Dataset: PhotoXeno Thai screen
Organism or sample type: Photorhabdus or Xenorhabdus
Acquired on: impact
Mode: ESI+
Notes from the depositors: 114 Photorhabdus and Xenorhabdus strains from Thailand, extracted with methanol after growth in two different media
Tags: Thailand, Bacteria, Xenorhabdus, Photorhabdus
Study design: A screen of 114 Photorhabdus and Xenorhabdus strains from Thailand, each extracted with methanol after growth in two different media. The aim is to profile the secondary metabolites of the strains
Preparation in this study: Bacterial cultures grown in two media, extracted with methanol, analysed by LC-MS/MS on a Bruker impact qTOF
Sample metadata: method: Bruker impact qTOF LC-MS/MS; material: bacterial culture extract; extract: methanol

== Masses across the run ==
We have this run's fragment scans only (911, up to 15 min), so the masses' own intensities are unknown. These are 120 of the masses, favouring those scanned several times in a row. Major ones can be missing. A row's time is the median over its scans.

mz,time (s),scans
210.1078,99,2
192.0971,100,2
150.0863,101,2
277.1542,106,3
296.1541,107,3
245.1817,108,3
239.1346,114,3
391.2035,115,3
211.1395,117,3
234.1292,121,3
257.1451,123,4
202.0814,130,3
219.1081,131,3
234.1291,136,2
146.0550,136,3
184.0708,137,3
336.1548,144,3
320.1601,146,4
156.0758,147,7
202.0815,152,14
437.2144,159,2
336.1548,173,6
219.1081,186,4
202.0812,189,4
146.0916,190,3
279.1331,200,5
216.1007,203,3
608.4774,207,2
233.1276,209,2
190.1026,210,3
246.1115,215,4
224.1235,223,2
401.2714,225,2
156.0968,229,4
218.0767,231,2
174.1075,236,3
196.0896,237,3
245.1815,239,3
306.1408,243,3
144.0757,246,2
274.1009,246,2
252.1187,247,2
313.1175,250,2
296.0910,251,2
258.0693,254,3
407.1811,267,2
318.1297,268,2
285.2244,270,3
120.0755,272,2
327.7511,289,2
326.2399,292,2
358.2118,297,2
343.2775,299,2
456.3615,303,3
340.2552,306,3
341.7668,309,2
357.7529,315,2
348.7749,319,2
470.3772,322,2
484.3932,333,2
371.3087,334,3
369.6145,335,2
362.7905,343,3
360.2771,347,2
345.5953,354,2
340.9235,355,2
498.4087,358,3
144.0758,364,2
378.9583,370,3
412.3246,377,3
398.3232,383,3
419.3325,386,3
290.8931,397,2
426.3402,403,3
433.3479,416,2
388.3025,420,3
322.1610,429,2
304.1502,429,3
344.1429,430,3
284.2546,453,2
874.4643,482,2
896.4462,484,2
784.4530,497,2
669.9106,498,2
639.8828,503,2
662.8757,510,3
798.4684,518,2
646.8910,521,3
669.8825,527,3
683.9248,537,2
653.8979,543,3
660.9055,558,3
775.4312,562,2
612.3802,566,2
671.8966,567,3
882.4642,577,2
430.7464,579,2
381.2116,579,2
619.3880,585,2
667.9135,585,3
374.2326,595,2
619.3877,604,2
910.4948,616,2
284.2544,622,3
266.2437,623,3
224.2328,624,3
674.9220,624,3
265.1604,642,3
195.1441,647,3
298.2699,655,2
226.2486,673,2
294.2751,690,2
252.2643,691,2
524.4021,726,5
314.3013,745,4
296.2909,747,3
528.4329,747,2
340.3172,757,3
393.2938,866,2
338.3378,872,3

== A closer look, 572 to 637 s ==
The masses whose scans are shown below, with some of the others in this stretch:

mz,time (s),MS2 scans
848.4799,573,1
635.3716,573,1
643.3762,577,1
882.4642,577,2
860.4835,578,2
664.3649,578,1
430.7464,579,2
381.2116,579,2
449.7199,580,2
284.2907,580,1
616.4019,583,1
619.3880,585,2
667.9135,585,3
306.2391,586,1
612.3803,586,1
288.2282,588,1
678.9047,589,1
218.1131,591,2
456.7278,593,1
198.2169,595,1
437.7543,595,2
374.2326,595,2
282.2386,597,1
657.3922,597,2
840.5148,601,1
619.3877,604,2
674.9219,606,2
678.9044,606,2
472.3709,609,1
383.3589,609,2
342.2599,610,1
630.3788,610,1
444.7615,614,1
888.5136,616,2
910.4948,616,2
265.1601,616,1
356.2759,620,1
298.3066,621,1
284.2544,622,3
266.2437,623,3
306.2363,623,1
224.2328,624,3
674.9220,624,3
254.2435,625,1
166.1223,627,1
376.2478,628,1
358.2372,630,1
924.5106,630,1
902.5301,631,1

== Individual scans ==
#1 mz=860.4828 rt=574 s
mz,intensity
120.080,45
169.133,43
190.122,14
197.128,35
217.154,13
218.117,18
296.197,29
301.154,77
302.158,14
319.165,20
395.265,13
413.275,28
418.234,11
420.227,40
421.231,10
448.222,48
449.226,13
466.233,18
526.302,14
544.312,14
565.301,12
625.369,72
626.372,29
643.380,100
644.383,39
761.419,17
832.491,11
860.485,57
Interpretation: [M+H]+ of C46H65N7O9; a weak lead is xentrivalpeptide A, CC(C)C(NC(=O)Cc1ccccc1)C(=O)NC1C(=O)NC(Cc2ccccc2)C(=O)N2CCCC2C(=O)NC(C(C)C)C(=O)NC(C(C)C)C(=O)NC(C(C)C)C(=O)OC1C or something close to it. (p = 0.60). Class: Peptidomimetics.
Chance of each structure for C46H65N7O9 [M+H]+:
- xentrivalpeptide A, CC(C)C(NC(=O)Cc1ccccc1)C(=O)NC1C(=O)NC(Cc2ccccc2)C(=O)N2CCCC2C(=O)NC(C(C)C)C(=O)NC(C(C)C)C(=O)NC(C(C)C)C(=O)OC1C, p=25%
- other, p=75%
Fragment ions:
- 860.485 C46H66N7O9+ (precursor)
- 832.491 C45H66N7O8+
- 761.419 C41H57N6O8+
- 218.117 C13H16NO2+
- 217.154 C10H21N2O3+
- 197.128 C10H17N2O2+
- 190.122 C12H16NO+
- 169.133 C9H17N2O+
- 120.080 C8H10N+

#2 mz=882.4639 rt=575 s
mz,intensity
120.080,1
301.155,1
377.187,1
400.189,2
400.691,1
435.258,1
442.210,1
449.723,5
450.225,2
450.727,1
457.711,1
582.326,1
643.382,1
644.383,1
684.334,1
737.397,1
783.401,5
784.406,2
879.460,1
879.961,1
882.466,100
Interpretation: Elutes with scan 1, and the two masses fit one molecule, C46H65N7O9, as [M+H]+ there and [M+Na]+ here. So this ion is probably C46H65N7NaO9+.
Fragment ions:
- 882.466 C46H65N7NaO9+ (precursor)
- 120.080 C8H10N+

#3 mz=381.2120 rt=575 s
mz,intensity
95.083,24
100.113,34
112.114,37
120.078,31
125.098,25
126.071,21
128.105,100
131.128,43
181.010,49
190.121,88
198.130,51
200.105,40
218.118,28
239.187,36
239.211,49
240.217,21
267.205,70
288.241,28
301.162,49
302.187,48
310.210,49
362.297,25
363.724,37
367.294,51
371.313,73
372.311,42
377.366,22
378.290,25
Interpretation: By mass alone: 131.128 C5H15N4+, 100.113 C6H14N+. Formula: undetermined. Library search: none.

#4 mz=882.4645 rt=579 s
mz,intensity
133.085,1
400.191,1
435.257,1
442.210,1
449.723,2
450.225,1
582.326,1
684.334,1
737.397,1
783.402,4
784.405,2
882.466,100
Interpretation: Appears at about the same time as scan 1, and together they fit one molecule, C46H65N7O9, as [M+H]+ there and [M+Na]+ here. [M+Na]+ of C46H65N7O9; a weak lead is xentrivalpeptide A, CC(C)C(NC(=O)Cc1ccccc1)C(=O)NC1C(=O)NC(Cc2ccccc2)C(=O)N2CCCC2C(=O)NC(C(C)C)C(=O)NC(C(C)C)C(=O)NC(C(C)C)C(=O)OC1C or something close to it. (p = 0.55) Class: Peptidomimetics. Another ion of the same compound would help confirm this.

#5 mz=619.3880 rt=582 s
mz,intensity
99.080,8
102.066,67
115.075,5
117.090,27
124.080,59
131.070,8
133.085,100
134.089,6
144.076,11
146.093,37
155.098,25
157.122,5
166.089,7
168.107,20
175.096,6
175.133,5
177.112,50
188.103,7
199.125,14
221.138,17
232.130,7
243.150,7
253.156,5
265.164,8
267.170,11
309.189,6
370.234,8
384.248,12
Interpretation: Best ion formula, uncertain: C28H59O14+. (p = 0.56).
Fragment ions:
- 309.189 C14H29O7+
- 267.170 C19H23O+
- 265.164 C12H25O6+
- 253.156 C18H21O+
- 221.138 C10H21O5+
- 177.112 C8H17O4+
- 175.133 C9H19O3+
- 175.096 C8H15O4+
- 157.122 C9H17O2+
- 133.085 C6H13O3+
- 131.070 C6H11O3+
- 117.090 C6H13O2+
- 115.075 C6H11O2+
- 99.080 C6H11O+

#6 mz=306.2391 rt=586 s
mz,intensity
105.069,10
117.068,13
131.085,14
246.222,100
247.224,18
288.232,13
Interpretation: Ion formula C19H32NO2+; adduct and structure open. (p = 0.98).
Fragment ions:
- 288.232 C19H30NO+
- 246.222 C17H28N+
- 131.085 C10H11+
- 117.068 C9H9+
- 105.069 C8H9+

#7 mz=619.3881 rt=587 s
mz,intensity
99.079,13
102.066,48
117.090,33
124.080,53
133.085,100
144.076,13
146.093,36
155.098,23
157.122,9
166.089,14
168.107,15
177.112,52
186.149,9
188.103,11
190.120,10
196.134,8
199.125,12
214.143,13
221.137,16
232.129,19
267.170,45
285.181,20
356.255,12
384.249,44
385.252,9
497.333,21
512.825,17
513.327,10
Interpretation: Best ion formula, uncertain: C28H59O14+. (p = 0.56).
Fragment ions:
- 513.327 C24H49O11+
- 497.333 C24H49O10+
- 285.181 C19H25O2+
- 267.170 C19H23O+
- 221.137 C10H21O5+
- 177.112 C8H17O4+
- 157.122 C9H17O2+
- 133.085 C6H13O3+
- 117.090 C6H13O2+
- 99.079 C6H11O+

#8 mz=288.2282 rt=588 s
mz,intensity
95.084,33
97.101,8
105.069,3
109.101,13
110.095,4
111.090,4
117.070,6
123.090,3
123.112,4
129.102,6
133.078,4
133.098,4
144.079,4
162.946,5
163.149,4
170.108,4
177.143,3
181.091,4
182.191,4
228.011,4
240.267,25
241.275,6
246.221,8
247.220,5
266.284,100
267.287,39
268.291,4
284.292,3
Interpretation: Best ion formula, uncertain: C19H30NO+. Another ion of the same compound would help confirm this. Some main peaks are unassigned, so the spectrum may be mixed.

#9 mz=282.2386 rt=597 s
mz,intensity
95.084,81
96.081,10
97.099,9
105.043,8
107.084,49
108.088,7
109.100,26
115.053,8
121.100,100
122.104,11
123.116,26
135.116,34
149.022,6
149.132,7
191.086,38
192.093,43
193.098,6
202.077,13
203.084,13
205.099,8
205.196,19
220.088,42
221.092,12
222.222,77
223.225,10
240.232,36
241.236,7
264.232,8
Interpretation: By mass alone: 97.099 C7H13+. Tentative formulas, best first: C17H32NO2+ 0.31. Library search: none.

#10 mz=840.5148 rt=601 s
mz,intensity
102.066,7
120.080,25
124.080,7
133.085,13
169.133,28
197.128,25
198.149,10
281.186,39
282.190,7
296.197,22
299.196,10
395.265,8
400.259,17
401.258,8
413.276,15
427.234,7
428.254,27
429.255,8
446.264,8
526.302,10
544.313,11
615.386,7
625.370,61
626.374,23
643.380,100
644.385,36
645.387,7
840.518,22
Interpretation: [M+H]+ of C44H69N7O9; a weak lead is Xentrivalpeptide G, CCCCCC(=O)NC(C(=O)NC1C(=O)NC(Cc2ccccc2)C(=O)N2CCCC2C(=O)NC(C(C)C)C(=O)NC(C(C)C)C(=O)NC(C(C)C)C(=O)OC1C)C(C)C or something close to it. (p = 0.52). Class: Peptidomimetics.
Chance of each structure for C44H69N7O9 [M+H]+:
- Xentrivalpeptide G, CCCCCC(=O)NC(C(=O)NC1C(=O)NC(Cc2ccccc2)C(=O)N2CCCC2C(=O)NC(C(C)C)C(=O)NC(C(C)C)C(=O)NC(C(C)C)C(=O)OC1C)C(C)C, p=26%
- CC(C)C(NC(=O)CC(C)(C)C)C(=O)NC1C(=O)NC(Cc2ccccc2)C(=O)N2CCCC2C(=O)NC(C(C)C)C(=O)NC(C(C)C)C(=O)NC(C(C)C)C(=O)OC1C, p=11%
- other, p=63%
Fragment ions:
- 840.518 C44H70N7O9+ (precursor)
- 198.149 C11H20NO2+
- 197.128 C10H17N2O2+
- 169.133 C9H17N2O+
- 120.080 C8H10N+
- 102.066 C3H8N3O+

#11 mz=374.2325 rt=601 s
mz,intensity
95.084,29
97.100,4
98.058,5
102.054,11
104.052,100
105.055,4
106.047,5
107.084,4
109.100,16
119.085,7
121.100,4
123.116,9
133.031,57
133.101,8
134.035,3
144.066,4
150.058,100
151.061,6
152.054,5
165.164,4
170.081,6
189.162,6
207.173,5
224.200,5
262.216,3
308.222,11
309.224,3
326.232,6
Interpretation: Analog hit: 3-hydroxylauroyl methionine | CCCCCCCCCC(O)CC(=O)NC(CCSC)C(=O)O | [M+H]+ | delta +26.0157 | +C2H2. (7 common, 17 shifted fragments) Formula C19H35NO4S, [M+H]+. Likely change: C2H2 more (two carbons and a double bond). Treat the relationship as a lead only.
Fragment ions:
- 326.232 C18H32NO4+
- 224.200 C14H26NO+
- 207.173 C14H23O+
- 189.162 C14H21+
- 170.081 C8H12NO3+
- 150.058 C5H12NO2S+
- 144.066 C6H10NO3+
- 133.101 C10H13+
- 133.031 C5H9O2S+
- 123.116 C9H15+
- 121.100 C9H13+
- 119.085 C9H11+
- 109.100 C8H13+
- 107.084 C8H11+
- 104.052 C4H10NS+
- 102.054 C4H8NO2+
- 98.058 C5H8NO+
- 97.100 C7H13+
- 95.084 C7H11+

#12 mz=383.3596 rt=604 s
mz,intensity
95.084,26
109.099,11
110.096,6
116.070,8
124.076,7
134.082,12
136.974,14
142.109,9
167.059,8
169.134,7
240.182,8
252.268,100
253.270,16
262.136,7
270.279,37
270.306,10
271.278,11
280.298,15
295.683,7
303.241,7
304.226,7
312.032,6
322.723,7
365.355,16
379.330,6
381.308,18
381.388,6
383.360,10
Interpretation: By mass alone: 116.070 C5H10NO2+. Tentative formulas, best first: C23H47N2O2+ 0.29. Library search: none.

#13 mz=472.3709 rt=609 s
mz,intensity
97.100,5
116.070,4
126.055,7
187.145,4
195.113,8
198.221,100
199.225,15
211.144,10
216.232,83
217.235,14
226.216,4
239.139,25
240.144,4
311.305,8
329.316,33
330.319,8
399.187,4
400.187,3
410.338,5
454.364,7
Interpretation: Tentative formulas, best first: C25H50N3O5+ 0.56. The first would be C25H49N3O5 as [M+H]+. If C25H50N3O5+: fragments: 454.364 C25H48N3O4+, 410.338 C23H44N3O3+, 311.305 C19H39N2O+, 239.139 C12H19N2O3+, 216.232 C13H30NO+, 211.144 C11H19N2O2+, 198.221 C13H28N+, 195.113 C10H15N2O2+, 126.055 C6H8NO2+, 116.070 C5H10NO2+, 97.100 C7H13+. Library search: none.

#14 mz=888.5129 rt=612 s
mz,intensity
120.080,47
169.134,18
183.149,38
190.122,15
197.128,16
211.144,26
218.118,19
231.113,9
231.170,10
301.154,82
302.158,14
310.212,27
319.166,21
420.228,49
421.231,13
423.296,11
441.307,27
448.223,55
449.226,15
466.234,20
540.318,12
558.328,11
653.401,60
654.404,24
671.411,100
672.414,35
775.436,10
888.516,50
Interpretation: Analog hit: xentrivalpeptide A | CC(C)C(NC(=O)Cc1ccccc1)C(=O)NC1C(=O)NC(Cc2ccccc2)C(=O)N2CCCC2C(=O)NC(C(C)C)C(=O)NC(C(C)C)C(=O)NC(C(C)C)C(=O)OC1C | [M+H]+ | delta +28.0313 | +C2H4. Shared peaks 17, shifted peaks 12. That gives C48H69N7O9 ([M+H]+). The link is tentative.
Fragment ions:
- 888.516 C48H70N7O9+ (precursor)
- 218.118 C13H16NO2+
- 197.128 C10H17N2O2+
- 190.122 C12H16NO+
- 169.134 C9H17N2O+
- 120.080 C8H10N+

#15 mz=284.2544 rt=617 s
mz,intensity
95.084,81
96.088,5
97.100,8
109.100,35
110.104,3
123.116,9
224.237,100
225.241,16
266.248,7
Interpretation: Best ion formula, uncertain: C17H34NO2+. This scan alone may not settle the call. (p = 0.64).
Fragment ions:
- 266.248 C17H32NO+
- 224.237 C15H30N+
- 123.116 C9H15+
- 109.100 C8H13+
- 97.100 C7H13+
- 95.084 C7H11+

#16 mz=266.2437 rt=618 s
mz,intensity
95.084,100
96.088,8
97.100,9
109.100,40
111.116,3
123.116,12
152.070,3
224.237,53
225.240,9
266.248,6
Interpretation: By mass alone: 97.100 C7H13+. Tentative formulas, best first: C17H32NO+ 0.35. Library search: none.

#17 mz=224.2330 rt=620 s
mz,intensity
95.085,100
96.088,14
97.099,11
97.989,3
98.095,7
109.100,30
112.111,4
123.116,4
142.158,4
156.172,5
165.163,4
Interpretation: Best ion formula, uncertain: C15H30N+. (p = 0.75).
Fragment ions:
- 156.172 C10H22N+
- 142.158 C9H20N+
- 123.116 C9H15+
- 109.100 C8H13+
- 98.095 C6H12N+
- 97.099 C7H13+
- 95.085 C7H11+

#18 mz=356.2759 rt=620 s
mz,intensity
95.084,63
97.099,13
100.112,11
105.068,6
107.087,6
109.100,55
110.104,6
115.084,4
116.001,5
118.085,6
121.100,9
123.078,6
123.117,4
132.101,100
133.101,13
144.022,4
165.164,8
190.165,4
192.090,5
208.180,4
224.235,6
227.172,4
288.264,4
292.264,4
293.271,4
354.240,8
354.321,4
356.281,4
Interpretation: C20H38NO4+; most likely C20H37NO4 as [M+H]+. No structure assigned. (p = 0.91). Class: Carboxylic acids and derivatives.
Fragment ions:
- 356.281 C20H38NO4+ (precursor)
- 224.235 C15H30N+
- 165.164 C12H21+
- 133.101 C10H13+
- 132.101 C6H14NO2+
- 123.117 C9H15+
- 123.078 C8H11O+
- 121.100 C9H13+
- 118.085 C5H12NO2+
- 109.100 C8H13+
- 107.087 C8H11+
- 105.068 C8H9+
- 100.112 C6H14N+
- 97.099 C7H13+
- 95.084 C7H11+

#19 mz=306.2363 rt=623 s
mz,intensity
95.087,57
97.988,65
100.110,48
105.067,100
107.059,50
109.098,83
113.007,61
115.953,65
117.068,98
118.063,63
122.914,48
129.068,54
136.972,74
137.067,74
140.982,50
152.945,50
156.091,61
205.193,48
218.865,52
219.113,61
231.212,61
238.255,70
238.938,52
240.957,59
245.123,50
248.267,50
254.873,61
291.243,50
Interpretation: Best ion formula, uncertain: C17H33NNaO2+. Another ion of the same compound would help confirm this.

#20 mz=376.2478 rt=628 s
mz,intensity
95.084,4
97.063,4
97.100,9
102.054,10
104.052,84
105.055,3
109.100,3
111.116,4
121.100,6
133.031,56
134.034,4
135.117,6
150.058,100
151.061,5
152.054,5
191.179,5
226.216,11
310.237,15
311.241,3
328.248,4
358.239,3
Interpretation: C19H38NO4S+; most likely C19H37NO4S as [M+H]+. No structure assigned. (p = 0.89). Class: Carboxylic acids and derivatives.
Chance of each structure for C19H37NO4S [M+H]+:
- 3-hydroxytetradecanoyl methionine, CCCCCCCCCCCC(O)CC(=O)NC(CCSC)C(=O)O (in silico), p=21%
- other, p=79%
Fragment ions:
- 328.248 C18H34NO4+
- 310.237 C18H32NO3+
- 226.216 C14H28NO+
- 191.179 C14H23+
- 152.054 C8H10NS+
- 150.058 C5H12NO2S+
- 135.117 C10H15+
- 133.031 C5H9O2S+
- 121.100 C9H13+
- 111.116 C8H15+
- 104.052 C4H10NS+
- 102.054 C4H8NO2+
- 97.100 C7H13+

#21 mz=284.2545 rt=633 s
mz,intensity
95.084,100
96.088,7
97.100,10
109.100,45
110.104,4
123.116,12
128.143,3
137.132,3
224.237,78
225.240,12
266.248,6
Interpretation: By mass alone: 97.100 C7H13+. Tentative formulas, best first: C17H34NO2+ 0.36. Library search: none.

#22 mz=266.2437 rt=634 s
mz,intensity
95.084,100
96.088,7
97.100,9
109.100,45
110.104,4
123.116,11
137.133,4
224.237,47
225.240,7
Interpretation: Best ion formula, uncertain: C17H32NO+. This scan alone may not settle the call. (p = 0.88).
Fragment ions:
- 224.237 C15H30N+
- 123.116 C9H15+
- 109.100 C8H13+
- 97.100 C7H13+
- 95.084 C7H11+

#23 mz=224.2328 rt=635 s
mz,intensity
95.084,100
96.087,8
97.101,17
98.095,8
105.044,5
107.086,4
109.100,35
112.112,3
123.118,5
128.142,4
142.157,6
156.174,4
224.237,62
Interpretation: Best ion formula, uncertain: C15H30N+. (p = 0.75).
Fragment ions:
- 224.237 C15H30N+ (precursor)
- 142.157 C9H20N+
- 123.118 C9H15+
- 109.100 C8H13+
- 98.095 C6H12N+
- 97.101 C7H13+
- 95.084 C7H11+

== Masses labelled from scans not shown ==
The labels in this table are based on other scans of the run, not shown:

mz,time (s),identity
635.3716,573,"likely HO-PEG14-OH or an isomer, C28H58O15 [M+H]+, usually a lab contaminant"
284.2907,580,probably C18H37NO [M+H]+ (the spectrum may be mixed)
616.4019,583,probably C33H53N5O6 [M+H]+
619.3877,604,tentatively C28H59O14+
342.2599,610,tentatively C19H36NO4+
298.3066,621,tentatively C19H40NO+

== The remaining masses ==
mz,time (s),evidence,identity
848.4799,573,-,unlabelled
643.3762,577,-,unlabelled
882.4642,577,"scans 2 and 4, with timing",probably [M+Na]+ of the molecule that gives 860.4835 (tentatively xentrivalpeptide A or an isomer)
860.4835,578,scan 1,"tentatively xentrivalpeptide A or an isomer, C46H65N7O9 [M+H]+"
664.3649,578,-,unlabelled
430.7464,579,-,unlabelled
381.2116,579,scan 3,unlabelled
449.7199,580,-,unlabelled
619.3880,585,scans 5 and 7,tentatively C28H59O14+
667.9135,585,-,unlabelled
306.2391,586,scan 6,C19H32NO2+
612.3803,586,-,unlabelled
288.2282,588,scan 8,tentatively C19H30NO+ (the spectrum may be mixed)
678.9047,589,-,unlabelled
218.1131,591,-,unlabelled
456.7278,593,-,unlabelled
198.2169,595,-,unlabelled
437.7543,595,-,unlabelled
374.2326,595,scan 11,probably C19H35NO4S [M+H]+
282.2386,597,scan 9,unlabelled
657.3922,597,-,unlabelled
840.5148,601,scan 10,"tentatively Xentrivalpeptide G or an isomer, C44H69N7O9 [M+H]+"
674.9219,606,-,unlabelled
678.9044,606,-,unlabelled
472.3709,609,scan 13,unlabelled
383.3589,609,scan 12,unlabelled
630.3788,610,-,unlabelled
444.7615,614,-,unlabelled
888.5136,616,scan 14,probably C48H69N7O9 [M+H]+
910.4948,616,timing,probably [M+Na]+ of the molecule that gives 888.5136 (C48H69N7O9)
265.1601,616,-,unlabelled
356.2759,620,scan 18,probably C20H37NO4 [M+H]+
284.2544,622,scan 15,tentatively C17H34NO2+
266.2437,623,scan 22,tentatively C17H32NO+
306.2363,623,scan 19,tentatively C17H33NNaO2+
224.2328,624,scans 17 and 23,tentatively C15H30N+
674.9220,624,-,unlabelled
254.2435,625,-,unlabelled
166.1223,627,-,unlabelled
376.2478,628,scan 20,probably C19H37NO4S [M+H]+
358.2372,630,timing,probably [M+H-H2O]+ of the molecule that gives 376.2478 (C19H37NO4S)
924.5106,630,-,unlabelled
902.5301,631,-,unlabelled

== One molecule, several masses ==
- At 578 s, 2 masses probably come from one molecule, tentatively xentrivalpeptide A or an isomer (C46H65N7O9): 860.4835 [M+H]+ and 882.4642 [M+Na]+.
- At 616 s, 2 masses probably come from one molecule, C48H69N7O9: 888.5136 [M+H]+ and 910.4948 [M+Na]+.
- At 628 s, 2 masses probably come from one molecule, C19H37NO4S: 376.2478 [M+H]+ and 358.2372 [M+H-H2O]+.